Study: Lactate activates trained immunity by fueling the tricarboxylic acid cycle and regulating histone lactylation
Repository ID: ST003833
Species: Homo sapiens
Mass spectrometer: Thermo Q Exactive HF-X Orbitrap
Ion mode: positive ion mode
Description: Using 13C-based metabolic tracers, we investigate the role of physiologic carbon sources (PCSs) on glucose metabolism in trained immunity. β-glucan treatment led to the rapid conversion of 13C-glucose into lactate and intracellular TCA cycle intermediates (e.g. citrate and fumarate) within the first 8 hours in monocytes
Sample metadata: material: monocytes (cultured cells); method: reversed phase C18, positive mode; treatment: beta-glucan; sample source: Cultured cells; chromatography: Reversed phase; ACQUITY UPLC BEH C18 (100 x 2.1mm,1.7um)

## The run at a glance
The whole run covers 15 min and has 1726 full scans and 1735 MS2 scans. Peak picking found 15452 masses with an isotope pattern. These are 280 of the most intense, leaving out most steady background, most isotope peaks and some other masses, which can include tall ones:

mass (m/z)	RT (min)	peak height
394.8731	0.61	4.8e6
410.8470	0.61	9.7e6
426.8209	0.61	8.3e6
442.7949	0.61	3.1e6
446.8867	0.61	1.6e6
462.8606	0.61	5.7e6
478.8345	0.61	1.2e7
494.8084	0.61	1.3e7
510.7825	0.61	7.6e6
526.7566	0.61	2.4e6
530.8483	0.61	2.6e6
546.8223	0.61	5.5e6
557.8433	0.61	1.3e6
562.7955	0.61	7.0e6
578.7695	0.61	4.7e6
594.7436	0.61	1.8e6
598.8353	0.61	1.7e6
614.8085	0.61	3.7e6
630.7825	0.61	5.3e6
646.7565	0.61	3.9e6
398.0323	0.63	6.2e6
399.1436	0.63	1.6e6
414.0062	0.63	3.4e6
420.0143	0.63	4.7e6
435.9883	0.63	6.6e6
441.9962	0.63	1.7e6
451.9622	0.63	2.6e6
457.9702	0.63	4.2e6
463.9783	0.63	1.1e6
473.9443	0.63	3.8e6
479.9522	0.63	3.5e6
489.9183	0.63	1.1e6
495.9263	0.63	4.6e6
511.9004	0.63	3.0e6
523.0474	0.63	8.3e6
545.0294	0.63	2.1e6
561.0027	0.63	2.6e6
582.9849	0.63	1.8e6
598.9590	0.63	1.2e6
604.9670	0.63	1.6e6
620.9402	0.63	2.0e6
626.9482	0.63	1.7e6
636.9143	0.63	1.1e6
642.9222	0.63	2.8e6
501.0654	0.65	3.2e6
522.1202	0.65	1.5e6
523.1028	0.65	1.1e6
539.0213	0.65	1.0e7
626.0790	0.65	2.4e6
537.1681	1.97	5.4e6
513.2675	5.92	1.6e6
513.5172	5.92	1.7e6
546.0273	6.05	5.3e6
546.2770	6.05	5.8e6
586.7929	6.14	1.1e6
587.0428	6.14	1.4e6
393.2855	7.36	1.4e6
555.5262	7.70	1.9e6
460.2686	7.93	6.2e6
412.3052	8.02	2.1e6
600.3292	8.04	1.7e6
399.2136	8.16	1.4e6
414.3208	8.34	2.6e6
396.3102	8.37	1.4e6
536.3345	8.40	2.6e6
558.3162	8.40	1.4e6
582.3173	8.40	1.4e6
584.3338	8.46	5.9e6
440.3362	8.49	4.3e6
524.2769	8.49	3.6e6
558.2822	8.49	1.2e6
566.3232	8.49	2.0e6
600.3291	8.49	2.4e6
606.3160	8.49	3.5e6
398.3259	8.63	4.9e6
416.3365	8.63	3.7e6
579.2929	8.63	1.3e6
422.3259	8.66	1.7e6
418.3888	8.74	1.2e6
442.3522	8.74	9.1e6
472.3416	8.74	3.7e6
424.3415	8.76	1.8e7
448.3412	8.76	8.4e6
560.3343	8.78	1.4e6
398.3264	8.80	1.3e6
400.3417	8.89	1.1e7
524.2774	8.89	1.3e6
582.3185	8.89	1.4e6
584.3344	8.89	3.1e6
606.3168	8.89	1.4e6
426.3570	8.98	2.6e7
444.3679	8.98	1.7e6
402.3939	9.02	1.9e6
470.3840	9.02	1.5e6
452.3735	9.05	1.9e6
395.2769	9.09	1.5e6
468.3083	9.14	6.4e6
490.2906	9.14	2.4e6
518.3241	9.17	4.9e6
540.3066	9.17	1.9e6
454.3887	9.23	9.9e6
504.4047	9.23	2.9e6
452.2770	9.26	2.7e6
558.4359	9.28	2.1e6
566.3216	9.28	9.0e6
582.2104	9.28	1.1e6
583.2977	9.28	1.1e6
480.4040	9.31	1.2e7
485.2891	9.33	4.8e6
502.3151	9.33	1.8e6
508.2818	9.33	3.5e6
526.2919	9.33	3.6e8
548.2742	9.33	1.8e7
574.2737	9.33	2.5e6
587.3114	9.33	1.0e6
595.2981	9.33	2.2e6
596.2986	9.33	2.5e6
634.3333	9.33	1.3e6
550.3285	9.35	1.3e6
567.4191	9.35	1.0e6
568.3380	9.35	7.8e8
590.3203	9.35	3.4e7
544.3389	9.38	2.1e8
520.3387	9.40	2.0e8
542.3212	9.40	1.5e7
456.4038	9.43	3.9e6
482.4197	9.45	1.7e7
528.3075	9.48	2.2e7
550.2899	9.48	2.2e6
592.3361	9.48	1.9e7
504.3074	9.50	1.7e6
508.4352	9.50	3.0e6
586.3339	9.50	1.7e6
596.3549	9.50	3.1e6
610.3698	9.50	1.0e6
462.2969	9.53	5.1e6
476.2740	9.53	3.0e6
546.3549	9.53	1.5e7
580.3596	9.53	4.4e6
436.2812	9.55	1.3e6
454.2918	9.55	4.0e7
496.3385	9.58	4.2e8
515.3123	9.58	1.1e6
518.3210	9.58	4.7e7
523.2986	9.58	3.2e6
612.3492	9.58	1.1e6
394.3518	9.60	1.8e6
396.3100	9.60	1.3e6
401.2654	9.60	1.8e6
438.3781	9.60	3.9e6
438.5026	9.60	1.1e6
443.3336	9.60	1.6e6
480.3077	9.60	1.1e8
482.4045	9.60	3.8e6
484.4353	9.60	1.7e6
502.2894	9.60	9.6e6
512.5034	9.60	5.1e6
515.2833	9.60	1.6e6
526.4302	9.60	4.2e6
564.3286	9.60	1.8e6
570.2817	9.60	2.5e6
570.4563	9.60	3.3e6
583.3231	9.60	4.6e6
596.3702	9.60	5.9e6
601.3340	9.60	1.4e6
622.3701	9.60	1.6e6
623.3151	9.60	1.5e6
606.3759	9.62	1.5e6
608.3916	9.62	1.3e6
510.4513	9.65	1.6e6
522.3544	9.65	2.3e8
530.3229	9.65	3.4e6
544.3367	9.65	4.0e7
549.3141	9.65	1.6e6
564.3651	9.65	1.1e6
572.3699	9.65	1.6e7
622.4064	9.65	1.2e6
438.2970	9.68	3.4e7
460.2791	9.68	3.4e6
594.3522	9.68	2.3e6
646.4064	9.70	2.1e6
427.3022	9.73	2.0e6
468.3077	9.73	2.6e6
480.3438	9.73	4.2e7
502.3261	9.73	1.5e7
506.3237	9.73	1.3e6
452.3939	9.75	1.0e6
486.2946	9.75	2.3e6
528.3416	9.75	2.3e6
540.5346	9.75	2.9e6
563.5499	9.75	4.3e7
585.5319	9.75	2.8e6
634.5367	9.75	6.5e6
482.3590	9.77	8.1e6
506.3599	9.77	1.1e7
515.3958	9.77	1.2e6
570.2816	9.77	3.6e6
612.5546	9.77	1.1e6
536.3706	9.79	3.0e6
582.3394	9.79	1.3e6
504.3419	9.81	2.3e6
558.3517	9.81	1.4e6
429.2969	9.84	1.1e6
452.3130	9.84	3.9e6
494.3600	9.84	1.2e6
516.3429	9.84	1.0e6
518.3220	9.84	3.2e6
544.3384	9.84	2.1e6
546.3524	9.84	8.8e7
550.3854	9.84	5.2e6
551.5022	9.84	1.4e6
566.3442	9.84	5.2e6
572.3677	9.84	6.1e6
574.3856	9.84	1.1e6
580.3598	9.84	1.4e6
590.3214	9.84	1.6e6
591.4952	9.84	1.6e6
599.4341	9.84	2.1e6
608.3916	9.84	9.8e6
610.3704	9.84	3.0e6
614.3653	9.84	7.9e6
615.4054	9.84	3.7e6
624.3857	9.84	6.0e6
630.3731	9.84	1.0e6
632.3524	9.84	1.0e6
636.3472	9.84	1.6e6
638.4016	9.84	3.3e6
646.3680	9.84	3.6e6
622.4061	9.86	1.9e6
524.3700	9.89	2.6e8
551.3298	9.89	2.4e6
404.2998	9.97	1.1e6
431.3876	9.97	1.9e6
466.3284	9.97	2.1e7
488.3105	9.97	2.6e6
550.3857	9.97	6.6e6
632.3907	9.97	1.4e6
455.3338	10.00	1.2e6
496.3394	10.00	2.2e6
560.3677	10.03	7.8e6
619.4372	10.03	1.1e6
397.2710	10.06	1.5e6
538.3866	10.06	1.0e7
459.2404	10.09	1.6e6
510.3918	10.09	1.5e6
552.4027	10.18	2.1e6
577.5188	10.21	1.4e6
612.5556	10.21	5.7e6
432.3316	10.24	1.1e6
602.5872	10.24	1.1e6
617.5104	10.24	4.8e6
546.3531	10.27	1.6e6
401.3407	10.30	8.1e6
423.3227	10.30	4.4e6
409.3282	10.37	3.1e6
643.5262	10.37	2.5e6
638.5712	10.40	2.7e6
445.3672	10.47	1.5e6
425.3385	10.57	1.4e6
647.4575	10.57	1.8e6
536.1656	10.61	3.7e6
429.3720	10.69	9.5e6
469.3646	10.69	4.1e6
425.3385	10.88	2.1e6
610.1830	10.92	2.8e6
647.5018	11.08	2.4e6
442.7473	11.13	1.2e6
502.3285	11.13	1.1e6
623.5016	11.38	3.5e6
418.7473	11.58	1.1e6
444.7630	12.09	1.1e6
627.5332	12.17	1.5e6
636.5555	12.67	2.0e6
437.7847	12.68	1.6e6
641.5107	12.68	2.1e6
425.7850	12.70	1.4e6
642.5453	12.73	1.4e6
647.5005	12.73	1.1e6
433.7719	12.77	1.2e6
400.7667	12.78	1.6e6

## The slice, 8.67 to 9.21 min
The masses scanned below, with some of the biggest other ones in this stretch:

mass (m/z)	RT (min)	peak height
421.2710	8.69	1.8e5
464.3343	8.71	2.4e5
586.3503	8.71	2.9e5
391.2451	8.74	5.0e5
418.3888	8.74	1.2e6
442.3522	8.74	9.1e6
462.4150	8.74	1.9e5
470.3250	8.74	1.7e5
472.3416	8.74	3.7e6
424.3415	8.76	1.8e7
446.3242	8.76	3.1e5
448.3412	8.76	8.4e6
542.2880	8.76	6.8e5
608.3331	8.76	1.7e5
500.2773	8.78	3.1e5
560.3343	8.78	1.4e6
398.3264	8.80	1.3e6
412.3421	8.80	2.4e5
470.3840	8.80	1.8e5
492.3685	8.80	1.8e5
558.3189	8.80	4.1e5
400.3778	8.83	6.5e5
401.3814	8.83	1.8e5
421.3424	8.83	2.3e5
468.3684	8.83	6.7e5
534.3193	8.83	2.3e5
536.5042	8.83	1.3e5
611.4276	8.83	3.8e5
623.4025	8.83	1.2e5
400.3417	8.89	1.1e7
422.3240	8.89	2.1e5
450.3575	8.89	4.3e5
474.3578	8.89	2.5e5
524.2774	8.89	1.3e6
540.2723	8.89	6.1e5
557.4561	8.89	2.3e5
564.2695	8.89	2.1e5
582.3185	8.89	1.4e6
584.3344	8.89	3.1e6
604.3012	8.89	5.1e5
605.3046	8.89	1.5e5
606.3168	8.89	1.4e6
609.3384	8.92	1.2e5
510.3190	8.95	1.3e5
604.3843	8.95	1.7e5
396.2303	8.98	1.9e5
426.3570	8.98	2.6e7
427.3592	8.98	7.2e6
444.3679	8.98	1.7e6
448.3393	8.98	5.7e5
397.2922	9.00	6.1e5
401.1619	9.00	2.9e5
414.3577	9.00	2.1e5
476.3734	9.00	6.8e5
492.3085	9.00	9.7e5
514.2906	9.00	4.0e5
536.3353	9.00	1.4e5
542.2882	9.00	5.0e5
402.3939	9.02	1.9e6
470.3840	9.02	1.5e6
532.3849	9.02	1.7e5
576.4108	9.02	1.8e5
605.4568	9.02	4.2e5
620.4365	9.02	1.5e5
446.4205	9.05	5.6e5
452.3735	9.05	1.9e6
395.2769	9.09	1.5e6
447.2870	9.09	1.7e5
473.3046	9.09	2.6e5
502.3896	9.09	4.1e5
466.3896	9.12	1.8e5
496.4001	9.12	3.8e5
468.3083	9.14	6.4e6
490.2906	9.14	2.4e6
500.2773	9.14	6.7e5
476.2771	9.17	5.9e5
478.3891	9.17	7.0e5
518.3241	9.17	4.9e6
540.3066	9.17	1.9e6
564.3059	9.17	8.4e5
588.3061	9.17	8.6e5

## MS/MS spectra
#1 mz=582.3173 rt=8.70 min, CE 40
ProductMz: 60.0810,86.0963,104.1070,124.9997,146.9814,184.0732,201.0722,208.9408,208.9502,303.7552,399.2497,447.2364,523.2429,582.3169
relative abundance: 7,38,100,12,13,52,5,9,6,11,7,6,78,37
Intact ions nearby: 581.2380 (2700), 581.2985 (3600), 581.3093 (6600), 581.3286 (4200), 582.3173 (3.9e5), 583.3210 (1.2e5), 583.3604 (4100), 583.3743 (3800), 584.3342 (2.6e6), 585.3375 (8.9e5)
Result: Likely the lipid PC 20:3 (C28H50NO8P, [M+Na]+).
Annotated peaks: 60.0810: C3H10N+; 86.0963: C5H12N+; 104.1070: C5H14NO+; 146.9814: C2H5NaO4P+; 523.2429: C25H41NaO8P+ (loss of C3H9N); 582.3169: precursor

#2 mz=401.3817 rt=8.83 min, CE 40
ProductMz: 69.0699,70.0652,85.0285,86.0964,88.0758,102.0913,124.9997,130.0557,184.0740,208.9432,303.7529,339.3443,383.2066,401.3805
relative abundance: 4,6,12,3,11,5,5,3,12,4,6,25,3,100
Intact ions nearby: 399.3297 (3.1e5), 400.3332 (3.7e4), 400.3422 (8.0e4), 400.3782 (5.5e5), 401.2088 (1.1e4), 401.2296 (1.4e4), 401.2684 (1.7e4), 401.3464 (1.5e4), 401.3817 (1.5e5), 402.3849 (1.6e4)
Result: By mass alone: 102.0913 C5H12NO+, 88.0758 C4H10NO+, 86.0964 C5H12N+, 85.0285 C4H5O2+, 70.0652 C4H8N+, 69.0699 C5H9+. Possible markers: 70.0652 (proline immonium).

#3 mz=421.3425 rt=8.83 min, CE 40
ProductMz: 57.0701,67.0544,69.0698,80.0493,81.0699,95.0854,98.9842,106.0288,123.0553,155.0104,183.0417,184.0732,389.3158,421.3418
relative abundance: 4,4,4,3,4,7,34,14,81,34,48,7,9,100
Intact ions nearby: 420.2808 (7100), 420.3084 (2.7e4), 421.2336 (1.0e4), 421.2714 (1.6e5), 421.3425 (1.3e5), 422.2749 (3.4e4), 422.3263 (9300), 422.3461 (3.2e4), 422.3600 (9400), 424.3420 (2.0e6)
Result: By mass alone: 123.0553 C6H7N2O+, 95.0854 C7H11+, 67.0544 C5H7+. The spectrum may be mixed.

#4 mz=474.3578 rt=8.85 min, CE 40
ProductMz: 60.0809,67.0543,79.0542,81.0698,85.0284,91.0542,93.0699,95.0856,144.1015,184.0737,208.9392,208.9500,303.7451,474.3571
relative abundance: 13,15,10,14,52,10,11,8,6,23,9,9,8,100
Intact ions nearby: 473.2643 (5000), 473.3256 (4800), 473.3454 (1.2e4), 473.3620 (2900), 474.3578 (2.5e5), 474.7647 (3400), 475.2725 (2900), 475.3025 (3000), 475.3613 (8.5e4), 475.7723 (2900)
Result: Formula candidates: C29H48NO4+ 0.68. Assuming C29H48NO4+: peaks explained: 144.1015 C7H14NO2+, 95.0856 C7H11+, 93.0699 C7H9+, 91.0542 C7H7+, 85.0284 C4H5O2+, 81.0698 C6H9+, 79.0542 C6H7+, 67.0543 C5H7+, 60.0809 C3H10N+. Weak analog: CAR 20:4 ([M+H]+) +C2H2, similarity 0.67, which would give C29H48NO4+.

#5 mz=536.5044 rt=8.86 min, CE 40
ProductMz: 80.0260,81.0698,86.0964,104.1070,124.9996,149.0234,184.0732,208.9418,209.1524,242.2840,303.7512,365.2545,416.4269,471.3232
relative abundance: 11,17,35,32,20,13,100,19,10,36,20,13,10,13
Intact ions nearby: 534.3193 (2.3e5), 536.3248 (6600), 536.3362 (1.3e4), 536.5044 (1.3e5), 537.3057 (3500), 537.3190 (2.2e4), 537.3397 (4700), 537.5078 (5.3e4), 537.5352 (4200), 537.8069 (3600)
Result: By mass alone: 104.1070 C5H14NO+, 86.0964 C5H12N+, 81.0698 C6H9+. Possible markers: 104.1070 (choline).

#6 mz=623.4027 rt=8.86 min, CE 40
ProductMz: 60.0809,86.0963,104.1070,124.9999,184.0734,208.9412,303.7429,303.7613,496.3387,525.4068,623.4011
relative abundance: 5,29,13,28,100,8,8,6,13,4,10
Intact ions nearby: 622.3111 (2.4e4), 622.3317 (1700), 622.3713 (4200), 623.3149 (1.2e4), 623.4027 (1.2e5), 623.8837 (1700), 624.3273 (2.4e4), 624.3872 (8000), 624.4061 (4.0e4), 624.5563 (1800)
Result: Likely the lipid PC 22:2;O (C30H56NO9P, [M+NH4]+).
Annotated peaks: 60.0809: C3H10N+; 86.0963: C5H12N+; 104.1070: C5H14NO+; 124.9999: C2H6O4P+; 496.3387: C24H51NO7P+; 623.4011: precursor

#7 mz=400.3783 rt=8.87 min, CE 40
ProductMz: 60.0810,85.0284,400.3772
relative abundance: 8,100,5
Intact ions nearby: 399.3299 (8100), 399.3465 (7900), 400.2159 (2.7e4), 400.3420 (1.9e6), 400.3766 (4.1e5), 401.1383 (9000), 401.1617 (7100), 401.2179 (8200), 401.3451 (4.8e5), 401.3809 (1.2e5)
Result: Best ion formula, uncertain: C24H50NO3+. The spectrum may be mixed.
Annotated peaks: 60.0810: C3H10N+; 85.0284: C4H5O2+; 400.3772: precursor

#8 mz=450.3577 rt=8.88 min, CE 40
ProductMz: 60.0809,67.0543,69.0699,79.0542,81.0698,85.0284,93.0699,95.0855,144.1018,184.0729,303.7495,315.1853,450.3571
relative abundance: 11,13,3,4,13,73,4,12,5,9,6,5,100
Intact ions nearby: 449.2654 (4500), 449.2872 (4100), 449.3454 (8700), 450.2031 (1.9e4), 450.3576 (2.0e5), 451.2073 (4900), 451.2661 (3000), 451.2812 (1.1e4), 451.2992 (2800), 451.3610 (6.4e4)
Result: Composition C27H48NO4+; not identified further. Likely class: Fatty Acyls.
Annotated peaks: 60.0809: C3H10N+; 67.0543: C5H7+; 69.0699: C5H9+; 79.0542: C6H7+; 81.0698: C6H9+; 85.0284: C4H5O2+; 93.0699: C7H9+; 95.0855: C7H11+; 144.1018: C7H14NO2+; 450.3571: precursor

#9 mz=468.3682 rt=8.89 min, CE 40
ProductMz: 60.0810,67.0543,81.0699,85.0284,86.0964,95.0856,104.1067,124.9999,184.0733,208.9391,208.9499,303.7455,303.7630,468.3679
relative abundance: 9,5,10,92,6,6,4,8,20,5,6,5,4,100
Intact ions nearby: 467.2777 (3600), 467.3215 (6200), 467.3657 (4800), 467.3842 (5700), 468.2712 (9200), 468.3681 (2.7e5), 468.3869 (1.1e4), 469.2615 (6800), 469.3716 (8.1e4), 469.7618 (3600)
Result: CAR 20:2;O, C27H49NO5, [M+H]+; acylcarnitine by its class-specific fragments.
Annotated peaks: 60.0810: C3H10N+; 67.0543: C5H7+; 81.0699: C6H9+; 85.0284: C4H5O2+; 86.0964: C5H12N+; 95.0856: C7H11+; 104.1067: C5H14NO+; 468.3679: precursor

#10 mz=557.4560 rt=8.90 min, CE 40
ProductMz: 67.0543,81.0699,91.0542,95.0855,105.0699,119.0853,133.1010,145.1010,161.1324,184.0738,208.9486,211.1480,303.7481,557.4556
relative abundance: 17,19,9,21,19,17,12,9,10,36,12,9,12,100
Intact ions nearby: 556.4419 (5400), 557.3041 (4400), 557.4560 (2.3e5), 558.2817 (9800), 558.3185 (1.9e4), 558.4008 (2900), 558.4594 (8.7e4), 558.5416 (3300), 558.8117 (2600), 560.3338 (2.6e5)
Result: By mass alone: 161.1324 C12H17+, 145.1010 C11H13+, 133.1010 C10H13+, 119.0853 C9H11+, 105.0699 C8H9+, 95.0855 C7H11+, 91.0542 C7H7+, 81.0699 C6H9+, 67.0543 C5H7+. Possible markers: 91.0542 (benzyl or tropylium).

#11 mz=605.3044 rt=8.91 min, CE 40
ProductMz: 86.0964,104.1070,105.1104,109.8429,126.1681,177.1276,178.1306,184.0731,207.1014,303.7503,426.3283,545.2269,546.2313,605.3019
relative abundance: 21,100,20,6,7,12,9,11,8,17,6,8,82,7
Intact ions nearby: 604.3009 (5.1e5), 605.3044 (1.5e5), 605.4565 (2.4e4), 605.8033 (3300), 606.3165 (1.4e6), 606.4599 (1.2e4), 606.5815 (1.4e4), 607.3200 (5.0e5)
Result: Mass differences fit C3H9N to 546.2313. By mass alone: 104.1070 C5H14NO+, 86.0964 C5H12N+. Possible markers: 104.1070 (choline).

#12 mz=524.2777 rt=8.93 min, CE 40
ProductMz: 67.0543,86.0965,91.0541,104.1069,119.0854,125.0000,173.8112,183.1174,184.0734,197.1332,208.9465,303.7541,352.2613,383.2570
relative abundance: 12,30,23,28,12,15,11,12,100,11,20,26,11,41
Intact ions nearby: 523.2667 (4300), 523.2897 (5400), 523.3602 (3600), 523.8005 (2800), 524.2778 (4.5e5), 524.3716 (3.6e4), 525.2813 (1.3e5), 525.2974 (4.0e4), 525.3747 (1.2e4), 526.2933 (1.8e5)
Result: By mass alone: 119.0854 C9H11+, 104.1069 C5H14NO+, 91.0541 C7H7+, 86.0965 C5H12N+, 67.0543 C5H7+. Possible markers: 104.1069 (choline), 91.0541 (benzyl or tropylium). Formula candidates: C27H43NO7P+ 0.26; C34H38NO4+ 0.10.

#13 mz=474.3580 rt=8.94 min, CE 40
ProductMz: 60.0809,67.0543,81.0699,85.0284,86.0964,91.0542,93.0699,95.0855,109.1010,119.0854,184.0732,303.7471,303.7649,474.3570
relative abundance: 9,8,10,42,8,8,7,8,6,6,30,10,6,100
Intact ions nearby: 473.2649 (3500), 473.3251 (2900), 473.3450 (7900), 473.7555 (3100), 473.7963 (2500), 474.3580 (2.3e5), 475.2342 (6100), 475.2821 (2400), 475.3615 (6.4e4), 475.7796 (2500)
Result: Formula candidates: C29H48NO4+ 0.68. Assuming C29H48NO4+: assigned product ions: 119.0854 C9H11+, 109.1010 C8H13+, 95.0855 C7H11+, 93.0699 C7H9+, 91.0542 C7H7+, 86.0964 C5H12N+, 85.0284 C4H5O2+, 81.0699 C6H9+, 67.0543 C5H7+, 60.0809 C3H10N+. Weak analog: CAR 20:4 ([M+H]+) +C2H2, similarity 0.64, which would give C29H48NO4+.

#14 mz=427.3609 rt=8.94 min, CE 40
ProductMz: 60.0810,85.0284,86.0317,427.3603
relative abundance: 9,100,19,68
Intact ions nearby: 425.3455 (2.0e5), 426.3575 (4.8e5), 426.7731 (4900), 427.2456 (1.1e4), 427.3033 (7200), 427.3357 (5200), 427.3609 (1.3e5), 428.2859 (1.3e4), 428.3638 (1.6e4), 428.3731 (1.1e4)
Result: By mass alone: 85.0284 C4H5O2+, 60.0810 C3H10N+. Possible markers: 85.0284 (the acylcarnitine marker).

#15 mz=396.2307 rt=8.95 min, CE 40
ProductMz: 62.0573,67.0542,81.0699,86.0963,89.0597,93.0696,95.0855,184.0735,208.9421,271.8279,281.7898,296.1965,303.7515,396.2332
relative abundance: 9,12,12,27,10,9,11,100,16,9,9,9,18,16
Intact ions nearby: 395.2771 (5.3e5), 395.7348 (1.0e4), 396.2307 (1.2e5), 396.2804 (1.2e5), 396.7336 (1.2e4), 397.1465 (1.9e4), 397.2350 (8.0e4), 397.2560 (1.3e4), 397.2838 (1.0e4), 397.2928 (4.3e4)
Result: By mass alone: 95.0855 C7H11+, 93.0696 C7H9+, 89.0597 C4H9O2+, 86.0963 C5H12N+, 81.0699 C6H9+, 67.0542 C5H7+. The spectrum may be mixed.

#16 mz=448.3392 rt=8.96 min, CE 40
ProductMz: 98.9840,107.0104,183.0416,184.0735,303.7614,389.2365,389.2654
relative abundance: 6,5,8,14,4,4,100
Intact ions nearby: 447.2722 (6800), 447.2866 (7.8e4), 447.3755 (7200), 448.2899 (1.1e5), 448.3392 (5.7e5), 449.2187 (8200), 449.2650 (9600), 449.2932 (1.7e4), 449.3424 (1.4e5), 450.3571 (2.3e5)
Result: Ion C25H47NNaO4+, likely [M+Na]+ of C25H47NO4; structure open.
Annotated peaks: 107.0104: C4H4NaO2+; 389.2654: C22H38NaO4+ (loss of C3H9N)

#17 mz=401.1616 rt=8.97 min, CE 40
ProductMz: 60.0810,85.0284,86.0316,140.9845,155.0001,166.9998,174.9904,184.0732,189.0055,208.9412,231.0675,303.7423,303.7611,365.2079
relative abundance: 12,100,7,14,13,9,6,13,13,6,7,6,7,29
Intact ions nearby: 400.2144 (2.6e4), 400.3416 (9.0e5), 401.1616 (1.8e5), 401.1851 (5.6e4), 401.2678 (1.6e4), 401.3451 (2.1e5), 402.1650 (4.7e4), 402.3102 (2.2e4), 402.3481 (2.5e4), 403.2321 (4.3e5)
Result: By mass alone: 85.0284 C4H5O2+, 60.0810 C3H10N+. Possible markers: 85.0284 (the acylcarnitine marker). The spectrum may be mixed.

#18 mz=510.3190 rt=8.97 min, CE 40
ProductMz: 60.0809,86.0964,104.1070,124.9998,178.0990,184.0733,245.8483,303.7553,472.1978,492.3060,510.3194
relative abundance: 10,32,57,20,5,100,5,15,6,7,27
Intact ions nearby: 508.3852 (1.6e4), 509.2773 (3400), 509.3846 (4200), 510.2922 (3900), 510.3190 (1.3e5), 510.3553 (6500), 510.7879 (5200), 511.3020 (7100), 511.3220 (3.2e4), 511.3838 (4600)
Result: Tentatively the lipid LPC 16:1;O (C24H48NO8P, [M+H]+).
Annotated peaks: 60.0809: C3H10N+; 86.0964: C5H12N+; 104.1070: C5H14NO+; 124.9998: C2H6O4P+; 510.3194: precursor

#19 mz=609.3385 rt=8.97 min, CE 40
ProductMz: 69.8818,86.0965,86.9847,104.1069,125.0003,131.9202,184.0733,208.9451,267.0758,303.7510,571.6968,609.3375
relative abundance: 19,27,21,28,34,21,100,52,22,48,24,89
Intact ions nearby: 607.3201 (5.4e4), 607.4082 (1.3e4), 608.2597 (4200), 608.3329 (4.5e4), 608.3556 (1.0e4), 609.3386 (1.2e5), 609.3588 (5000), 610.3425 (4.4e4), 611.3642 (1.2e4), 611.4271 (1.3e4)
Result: By mass alone: 104.1069 C5H14NO+, 86.0965 C5H12N+. Possible markers: 104.1069 (choline).

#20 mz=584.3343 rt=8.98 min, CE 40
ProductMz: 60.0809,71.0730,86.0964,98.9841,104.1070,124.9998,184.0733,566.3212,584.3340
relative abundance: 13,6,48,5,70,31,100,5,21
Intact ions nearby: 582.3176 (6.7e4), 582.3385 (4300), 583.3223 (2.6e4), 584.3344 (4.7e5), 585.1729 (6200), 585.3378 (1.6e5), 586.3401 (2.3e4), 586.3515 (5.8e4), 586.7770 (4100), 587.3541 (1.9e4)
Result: Tentatively the lipid LPC 22:6;O (C30H50NO8P, [M+H]+).
Annotated peaks: 60.0809: C3H10N+; 86.0964: C5H12N+; 98.9841: H4O4P+; 104.1070: C5H14NO+; 124.9998: C2H6O4P+; 584.3340: precursor

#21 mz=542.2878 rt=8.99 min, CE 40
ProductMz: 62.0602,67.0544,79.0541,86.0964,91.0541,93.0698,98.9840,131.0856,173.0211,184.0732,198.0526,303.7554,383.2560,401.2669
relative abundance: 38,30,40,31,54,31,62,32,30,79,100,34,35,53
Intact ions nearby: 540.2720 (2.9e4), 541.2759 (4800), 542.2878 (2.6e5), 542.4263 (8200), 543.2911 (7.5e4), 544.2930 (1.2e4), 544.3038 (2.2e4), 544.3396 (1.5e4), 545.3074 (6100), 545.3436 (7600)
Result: Formula candidates: C27H45NO8P+ 0.59. Assuming C27H45NO8P+: assigned ions: 383.2560 C18H40O6P+, 198.0526 C5H13NO5P+, 173.0211 C3H10O6P+, 131.0856 C10H11+, 98.9840 H4O4P+, 93.0698 C7H9+, 91.0541 C7H7+, 86.0964 C5H12N+, 79.0541 C6H7+, 67.0544 C5H7+, 62.0602 C2H8NO+.

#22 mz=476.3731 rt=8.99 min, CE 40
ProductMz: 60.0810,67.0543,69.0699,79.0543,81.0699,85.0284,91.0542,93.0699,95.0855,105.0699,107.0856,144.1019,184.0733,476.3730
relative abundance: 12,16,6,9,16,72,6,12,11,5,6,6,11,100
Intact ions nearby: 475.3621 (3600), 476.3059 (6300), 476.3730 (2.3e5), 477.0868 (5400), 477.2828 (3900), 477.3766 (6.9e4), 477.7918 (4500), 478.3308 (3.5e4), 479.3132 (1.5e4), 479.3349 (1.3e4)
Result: Composition C29H50NO4+; not identified further.
Annotated peaks: 60.0810: C3H10N+; 67.0543: C5H7+; 69.0699: C5H9+; 79.0543: C6H7+; 81.0699: C6H9+; 85.0284: C4H5O2+; 91.0542: C7H7+; 93.0699: C7H9+; 95.0855: C7H11+; 105.0699: C8H9+; 107.0856: C8H11+; 144.1019: C7H14NO2+; 476.3730: precursor

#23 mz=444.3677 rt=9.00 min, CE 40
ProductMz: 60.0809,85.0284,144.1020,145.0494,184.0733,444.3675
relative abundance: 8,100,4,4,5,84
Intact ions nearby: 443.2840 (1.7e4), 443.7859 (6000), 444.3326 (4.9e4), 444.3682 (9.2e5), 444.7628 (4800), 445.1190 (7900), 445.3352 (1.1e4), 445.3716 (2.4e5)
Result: Level 3: CAR 18:0;O | C25H49NO5 | [M+H]+.
Annotated peaks: 60.0809: C3H10N+; 85.0284: C4H5O2+; 144.1020: C7H14NO2+; 145.0494: C6H9O4+; 444.3675: precursor

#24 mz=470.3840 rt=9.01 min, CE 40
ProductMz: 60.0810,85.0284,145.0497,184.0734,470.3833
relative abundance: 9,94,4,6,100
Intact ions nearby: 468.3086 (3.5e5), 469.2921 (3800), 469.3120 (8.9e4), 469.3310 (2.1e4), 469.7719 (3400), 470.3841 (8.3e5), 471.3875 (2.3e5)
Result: CAR 20:1;O, C27H51NO5, [M+H]+; acylcarnitine by its class-specific fragments.
Annotated peaks: 60.0810: C3H10N+; 85.0284: C4H5O2+; 145.0497: C6H9O4+; 470.3833: precursor

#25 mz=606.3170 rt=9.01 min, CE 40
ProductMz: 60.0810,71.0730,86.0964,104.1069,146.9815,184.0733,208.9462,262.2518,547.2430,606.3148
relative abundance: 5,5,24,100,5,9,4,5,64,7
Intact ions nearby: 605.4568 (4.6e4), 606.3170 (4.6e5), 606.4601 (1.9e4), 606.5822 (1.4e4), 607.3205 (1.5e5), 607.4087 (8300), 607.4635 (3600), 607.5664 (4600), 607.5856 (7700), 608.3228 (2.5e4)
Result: Elutes with scan 20, and the two masses fit one molecule, C30H50NO8P, as [M+H]+ there and [M+Na]+ here. Tentatively the lipid LPC 22:6;O (C30H50NO8P, [M+Na]+).
Annotated peaks: 60.0810: C3H10N+; 86.0964: C5H12N+; 104.1069: C5H14NO+; 146.9815: C2H5NaO4P+; 208.9462: C2H3NaO8P+; 262.2518: C18H32N+; 547.2430: C27H41NaO8P+ (loss of C3H9N); 606.3148: precursor

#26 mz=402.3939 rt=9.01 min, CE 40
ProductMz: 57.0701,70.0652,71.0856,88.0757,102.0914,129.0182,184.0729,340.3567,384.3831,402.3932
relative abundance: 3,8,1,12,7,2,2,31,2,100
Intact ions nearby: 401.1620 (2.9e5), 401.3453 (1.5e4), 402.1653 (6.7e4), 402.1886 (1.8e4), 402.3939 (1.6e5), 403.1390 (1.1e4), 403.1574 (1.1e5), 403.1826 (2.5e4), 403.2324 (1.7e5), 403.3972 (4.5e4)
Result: Tentatively 2-[2-(2-hydroxyethoxy)ethyl-octadecylamino]ethanol, CCCCCCCCCCCCCCCCCCN(CCO)CCOCCO or a related isomer (C24H51NO3, [M+H]+).
Annotated peaks: 57.0701: C4H9+; 70.0652: C4H8N+; 71.0856: C5H11+; 88.0757: C4H10NO+; 102.0914: C5H12NO+; 340.3567: C22H46NO+ (loss of C2H6O2); 384.3831: C24H50NO2+ (loss of H2O); 402.3932: precursor

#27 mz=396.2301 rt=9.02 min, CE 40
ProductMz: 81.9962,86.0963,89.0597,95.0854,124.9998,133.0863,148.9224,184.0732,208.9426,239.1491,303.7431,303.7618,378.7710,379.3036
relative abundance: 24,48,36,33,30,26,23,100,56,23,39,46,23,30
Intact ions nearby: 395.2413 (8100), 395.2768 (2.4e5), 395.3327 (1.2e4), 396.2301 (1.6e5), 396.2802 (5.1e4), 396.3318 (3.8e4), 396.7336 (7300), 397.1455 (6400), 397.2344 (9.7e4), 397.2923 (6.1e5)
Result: By mass alone: 133.0863 C6H13O3+, 95.0854 C7H11+, 89.0597 C4H9O2+, 86.0963 C5H12N+. Possible markers: 133.0863 (polyethylene glycol unit), 89.0597 (polyethylene glycol unit).

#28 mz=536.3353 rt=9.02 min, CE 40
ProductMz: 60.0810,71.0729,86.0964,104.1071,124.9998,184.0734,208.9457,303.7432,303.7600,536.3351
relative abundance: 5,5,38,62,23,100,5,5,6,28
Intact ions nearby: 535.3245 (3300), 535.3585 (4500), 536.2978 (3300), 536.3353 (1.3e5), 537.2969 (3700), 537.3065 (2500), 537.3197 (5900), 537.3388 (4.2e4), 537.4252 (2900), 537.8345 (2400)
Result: Tentatively the lipid LPC 18:2;O (C26H50NO8P, [M+H]+).
Annotated peaks: 60.0810: C3H10N+; 86.0964: C5H12N+; 104.1071: C5H14NO+; 124.9998: C2H6O4P+; 536.3351: precursor

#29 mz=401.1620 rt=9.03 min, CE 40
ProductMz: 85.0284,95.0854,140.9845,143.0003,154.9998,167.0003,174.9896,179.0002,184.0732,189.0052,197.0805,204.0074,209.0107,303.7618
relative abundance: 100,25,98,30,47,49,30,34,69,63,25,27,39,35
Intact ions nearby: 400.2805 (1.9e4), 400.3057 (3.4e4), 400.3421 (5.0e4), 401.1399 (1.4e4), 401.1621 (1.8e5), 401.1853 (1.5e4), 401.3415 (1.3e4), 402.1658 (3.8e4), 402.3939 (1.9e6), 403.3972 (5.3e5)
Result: By mass alone: 95.0854 C7H11+, 85.0284 C4H5O2+.

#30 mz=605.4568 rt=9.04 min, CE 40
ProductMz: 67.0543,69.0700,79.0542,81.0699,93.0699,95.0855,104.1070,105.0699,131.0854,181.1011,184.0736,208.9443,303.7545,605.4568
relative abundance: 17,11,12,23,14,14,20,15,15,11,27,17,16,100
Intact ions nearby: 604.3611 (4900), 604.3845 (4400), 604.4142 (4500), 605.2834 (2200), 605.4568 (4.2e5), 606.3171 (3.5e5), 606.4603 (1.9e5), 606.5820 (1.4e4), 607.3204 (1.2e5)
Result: By mass alone: 131.0854 C10H11+, 105.0699 C8H9+, 104.1070 C5H14NO+, 95.0855 C7H11+, 93.0699 C7H9+, 81.0699 C6H9+, 79.0542 C6H7+, 69.0700 C5H9+, 67.0543 C5H7+. Possible markers: 104.1070 (choline).

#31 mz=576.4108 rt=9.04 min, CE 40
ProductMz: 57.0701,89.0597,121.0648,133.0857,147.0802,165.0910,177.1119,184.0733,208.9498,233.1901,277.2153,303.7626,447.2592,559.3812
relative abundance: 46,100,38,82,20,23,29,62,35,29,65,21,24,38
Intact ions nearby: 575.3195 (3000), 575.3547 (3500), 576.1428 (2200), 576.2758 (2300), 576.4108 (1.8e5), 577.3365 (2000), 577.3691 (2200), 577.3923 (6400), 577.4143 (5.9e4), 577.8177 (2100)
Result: By mass alone: 133.0857 C6H13O3+, 121.0648 C8H9O+, 89.0597 C4H9O2+, 57.0701 C4H9+. Possible markers: 133.0857 (polyethylene glycol unit), 89.0597 (polyethylene glycol unit). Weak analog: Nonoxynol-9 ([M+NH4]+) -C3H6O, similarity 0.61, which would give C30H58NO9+.

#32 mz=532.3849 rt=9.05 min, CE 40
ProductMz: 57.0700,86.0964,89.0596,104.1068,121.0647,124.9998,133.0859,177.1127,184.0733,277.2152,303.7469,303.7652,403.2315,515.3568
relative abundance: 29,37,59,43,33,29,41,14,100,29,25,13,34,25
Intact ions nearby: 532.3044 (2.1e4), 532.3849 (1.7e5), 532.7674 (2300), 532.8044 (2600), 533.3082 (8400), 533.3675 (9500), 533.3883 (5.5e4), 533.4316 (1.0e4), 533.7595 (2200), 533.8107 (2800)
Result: By mass alone: 133.0859 C6H13O3+, 121.0647 C8H9O+, 104.1068 C5H14NO+, 89.0596 C4H9O2+, 86.0964 C5H12N+, 57.0700 C4H9+. Possible markers: 133.0859 (polyethylene glycol unit), 104.1068 (choline), 89.0596 (polyethylene glycol unit).

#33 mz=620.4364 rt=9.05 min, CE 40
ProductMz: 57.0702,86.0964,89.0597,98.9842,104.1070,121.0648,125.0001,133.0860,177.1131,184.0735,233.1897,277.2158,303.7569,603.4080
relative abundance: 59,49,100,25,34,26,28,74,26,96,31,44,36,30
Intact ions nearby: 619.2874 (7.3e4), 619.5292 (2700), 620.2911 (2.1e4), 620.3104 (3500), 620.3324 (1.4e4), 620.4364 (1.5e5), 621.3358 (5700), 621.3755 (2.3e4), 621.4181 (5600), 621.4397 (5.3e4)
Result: By mass alone: 133.0860 C6H13O3+, 121.0648 C8H9O+, 104.1070 C5H14NO+, 89.0597 C4H9O2+, 86.0964 C5H12N+, 57.0702 C4H9+. Possible markers: 133.0860 (polyethylene glycol unit), 104.1070 (choline), 89.0597 (polyethylene glycol unit).

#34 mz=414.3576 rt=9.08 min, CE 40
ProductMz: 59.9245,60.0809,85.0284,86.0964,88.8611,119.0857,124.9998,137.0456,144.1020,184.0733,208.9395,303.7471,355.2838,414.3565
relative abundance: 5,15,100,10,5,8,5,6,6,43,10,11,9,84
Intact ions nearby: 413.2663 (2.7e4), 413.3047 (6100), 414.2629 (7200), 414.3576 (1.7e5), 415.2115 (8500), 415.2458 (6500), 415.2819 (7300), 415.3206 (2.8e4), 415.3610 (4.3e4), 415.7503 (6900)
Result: [M+H]+ of CAR 17:0, C24H47NO4 (rule-based lipid annotation). Branching and the place of the chain on the backbone are not determined.
Annotated peaks: 60.0809: C3H10N+; 85.0284: C4H5O2+; 86.0964: C5H12N+; 119.0857: C9H11+; 144.1020: C7H14NO2+; 355.2838: C21H39O4+ (loss of C3H9N); 414.3565: precursor

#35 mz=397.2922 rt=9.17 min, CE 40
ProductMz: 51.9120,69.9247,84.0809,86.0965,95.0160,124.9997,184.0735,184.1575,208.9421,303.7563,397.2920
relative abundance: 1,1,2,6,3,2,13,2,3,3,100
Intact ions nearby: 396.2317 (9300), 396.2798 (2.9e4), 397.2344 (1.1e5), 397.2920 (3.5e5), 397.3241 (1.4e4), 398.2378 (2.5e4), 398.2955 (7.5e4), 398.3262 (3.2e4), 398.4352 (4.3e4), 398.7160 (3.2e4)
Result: By mass alone: 86.0965 C5H12N+, 84.0809 C5H10N+.

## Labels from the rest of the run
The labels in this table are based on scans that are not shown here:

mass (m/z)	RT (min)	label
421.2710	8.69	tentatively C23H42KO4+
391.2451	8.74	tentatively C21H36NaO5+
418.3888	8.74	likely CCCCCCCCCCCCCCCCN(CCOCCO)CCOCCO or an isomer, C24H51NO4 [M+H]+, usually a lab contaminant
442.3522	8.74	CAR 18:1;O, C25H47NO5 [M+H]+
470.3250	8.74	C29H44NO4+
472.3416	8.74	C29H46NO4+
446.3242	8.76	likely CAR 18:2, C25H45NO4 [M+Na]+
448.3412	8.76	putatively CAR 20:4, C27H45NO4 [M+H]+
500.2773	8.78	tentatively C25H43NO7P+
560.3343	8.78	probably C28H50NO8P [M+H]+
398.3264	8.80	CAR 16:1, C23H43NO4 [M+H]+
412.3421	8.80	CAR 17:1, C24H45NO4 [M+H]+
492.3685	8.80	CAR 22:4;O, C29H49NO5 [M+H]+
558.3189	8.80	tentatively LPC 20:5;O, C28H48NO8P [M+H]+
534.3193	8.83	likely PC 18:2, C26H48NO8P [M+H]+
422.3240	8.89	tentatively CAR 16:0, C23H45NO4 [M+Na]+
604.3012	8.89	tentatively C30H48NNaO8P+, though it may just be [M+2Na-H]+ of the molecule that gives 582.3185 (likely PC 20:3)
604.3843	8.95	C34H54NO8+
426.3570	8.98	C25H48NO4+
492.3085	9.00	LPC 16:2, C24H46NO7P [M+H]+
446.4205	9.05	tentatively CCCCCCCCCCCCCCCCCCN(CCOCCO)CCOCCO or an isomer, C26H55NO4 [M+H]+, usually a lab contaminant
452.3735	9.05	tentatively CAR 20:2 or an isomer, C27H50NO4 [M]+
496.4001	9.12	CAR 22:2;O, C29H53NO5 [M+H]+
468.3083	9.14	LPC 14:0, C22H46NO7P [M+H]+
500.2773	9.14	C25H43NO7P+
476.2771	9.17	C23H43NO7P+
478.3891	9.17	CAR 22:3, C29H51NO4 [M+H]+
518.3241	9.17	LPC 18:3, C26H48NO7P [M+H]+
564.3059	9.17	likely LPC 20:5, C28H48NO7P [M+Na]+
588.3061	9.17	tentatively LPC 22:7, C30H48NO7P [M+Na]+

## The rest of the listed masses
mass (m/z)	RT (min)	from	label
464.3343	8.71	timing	probably [M+Na]+ of the molecule that gives 442.3522 (CAR 18:1;O)
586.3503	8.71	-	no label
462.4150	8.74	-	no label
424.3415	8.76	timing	probably [M+H]+ of the molecule that gives 446.3242 (likely CAR 18:2)
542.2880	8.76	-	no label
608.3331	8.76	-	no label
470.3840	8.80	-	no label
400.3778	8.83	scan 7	tentatively C24H50NO3+ (the spectrum may be mixed)
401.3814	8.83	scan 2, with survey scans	probably an isotope peak of 400.3778
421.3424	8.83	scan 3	no label
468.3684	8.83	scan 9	CAR 20:2;O, C27H49NO5 [M+H]+
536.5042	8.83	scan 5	no label
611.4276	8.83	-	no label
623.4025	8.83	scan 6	likely PC 22:2;O, C30H56NO9P [M+NH4]+
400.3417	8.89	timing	probably [M+H]+ of the molecule that gives 422.3240 (tentatively CAR 16:0)
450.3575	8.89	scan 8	C27H48NO4+
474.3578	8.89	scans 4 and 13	no label
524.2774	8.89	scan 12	no label
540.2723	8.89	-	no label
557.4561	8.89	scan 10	no label
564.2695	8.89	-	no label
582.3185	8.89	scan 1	likely PC 20:3, C28H50NO8P [M+Na]+
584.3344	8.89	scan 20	tentatively LPC 22:6;O, C30H50NO8P [M+H]+
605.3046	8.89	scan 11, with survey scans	probably an isotope peak of 604.3012
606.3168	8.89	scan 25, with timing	probably [M+Na]+ of the molecule that gives 584.3344 (tentatively LPC 22:6;O)
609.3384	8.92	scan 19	no label
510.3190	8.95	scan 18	tentatively LPC 16:1;O, C24H48NO8P [M+H]+
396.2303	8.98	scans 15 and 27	no label
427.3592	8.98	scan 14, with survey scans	probably an isotope peak of 426.3570
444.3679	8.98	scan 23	CAR 18:0;O, C25H49NO5 [M+H]+
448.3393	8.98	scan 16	probably C25H47NO4 [M+Na]+
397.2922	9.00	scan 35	no label
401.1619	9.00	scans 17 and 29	no label
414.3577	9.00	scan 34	CAR 17:0, C24H47NO4 [M+H]+
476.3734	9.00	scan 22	C29H50NO4+
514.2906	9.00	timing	probably [M+Na]+ of the molecule that gives 492.3085 (LPC 16:2)
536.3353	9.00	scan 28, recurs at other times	tentatively LPC 18:2;O, C26H50NO8P [M+H]+ (perhaps background, or a peak's tail)
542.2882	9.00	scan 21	no label
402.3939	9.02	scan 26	tentatively 2-[2-(2-hydroxyethoxy)ethyl-octadecylamino]ethanol or an isomer, C24H51NO3 [M+H]+, usually a lab contaminant
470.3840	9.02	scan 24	CAR 20:1;O, C27H51NO5 [M+H]+
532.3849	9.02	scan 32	no label
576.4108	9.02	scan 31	no label
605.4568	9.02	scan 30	no label
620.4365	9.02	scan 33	no label
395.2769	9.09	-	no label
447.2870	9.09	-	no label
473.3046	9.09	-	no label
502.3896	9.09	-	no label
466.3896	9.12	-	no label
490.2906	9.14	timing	probably [M+Na]+ of the molecule that gives 468.3083 (LPC 14:0)
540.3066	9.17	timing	probably [M+Na]+ of the molecule that gives 518.3241 (LPC 18:3)

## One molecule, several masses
- At 8.74 min, 2 masses probably come from one molecule, CAR 18:1;O (C25H47NO5): 442.3522 [M+H]+ and 464.3343 [M+Na]+.
- At 8.76 min, 2 masses probably come from one molecule, likely CAR 18:2 (C25H45NO4): 446.3242 [M+Na]+ and 424.3415 [M+H]+.
- At 8.89 min, 2 masses probably come from one molecule, tentatively LPC 22:6;O (C30H50NO8P): 584.3344 [M+H]+ and 606.3168 [M+Na]+.
- At 8.89 min, 2 masses probably come from one molecule, tentatively CAR 16:0 (C23H45NO4): 422.3240 [M+Na]+ and 400.3417 [M+H]+.
- At 9.00 min, 2 masses probably come from one molecule, LPC 16:2 (C24H46NO7P): 492.3085 [M+H]+ and 514.2906 [M+Na]+.
- At 9.14 min, 2 masses probably come from one molecule, LPC 14:0 (C22H46NO7P): 468.3083 [M+H]+ and 490.2906 [M+Na]+.
- At 9.17 min, 2 masses probably come from one molecule, LPC 18:3 (C26H48NO7P): 518.3241 [M+H]+ and 540.3066 [M+Na]+.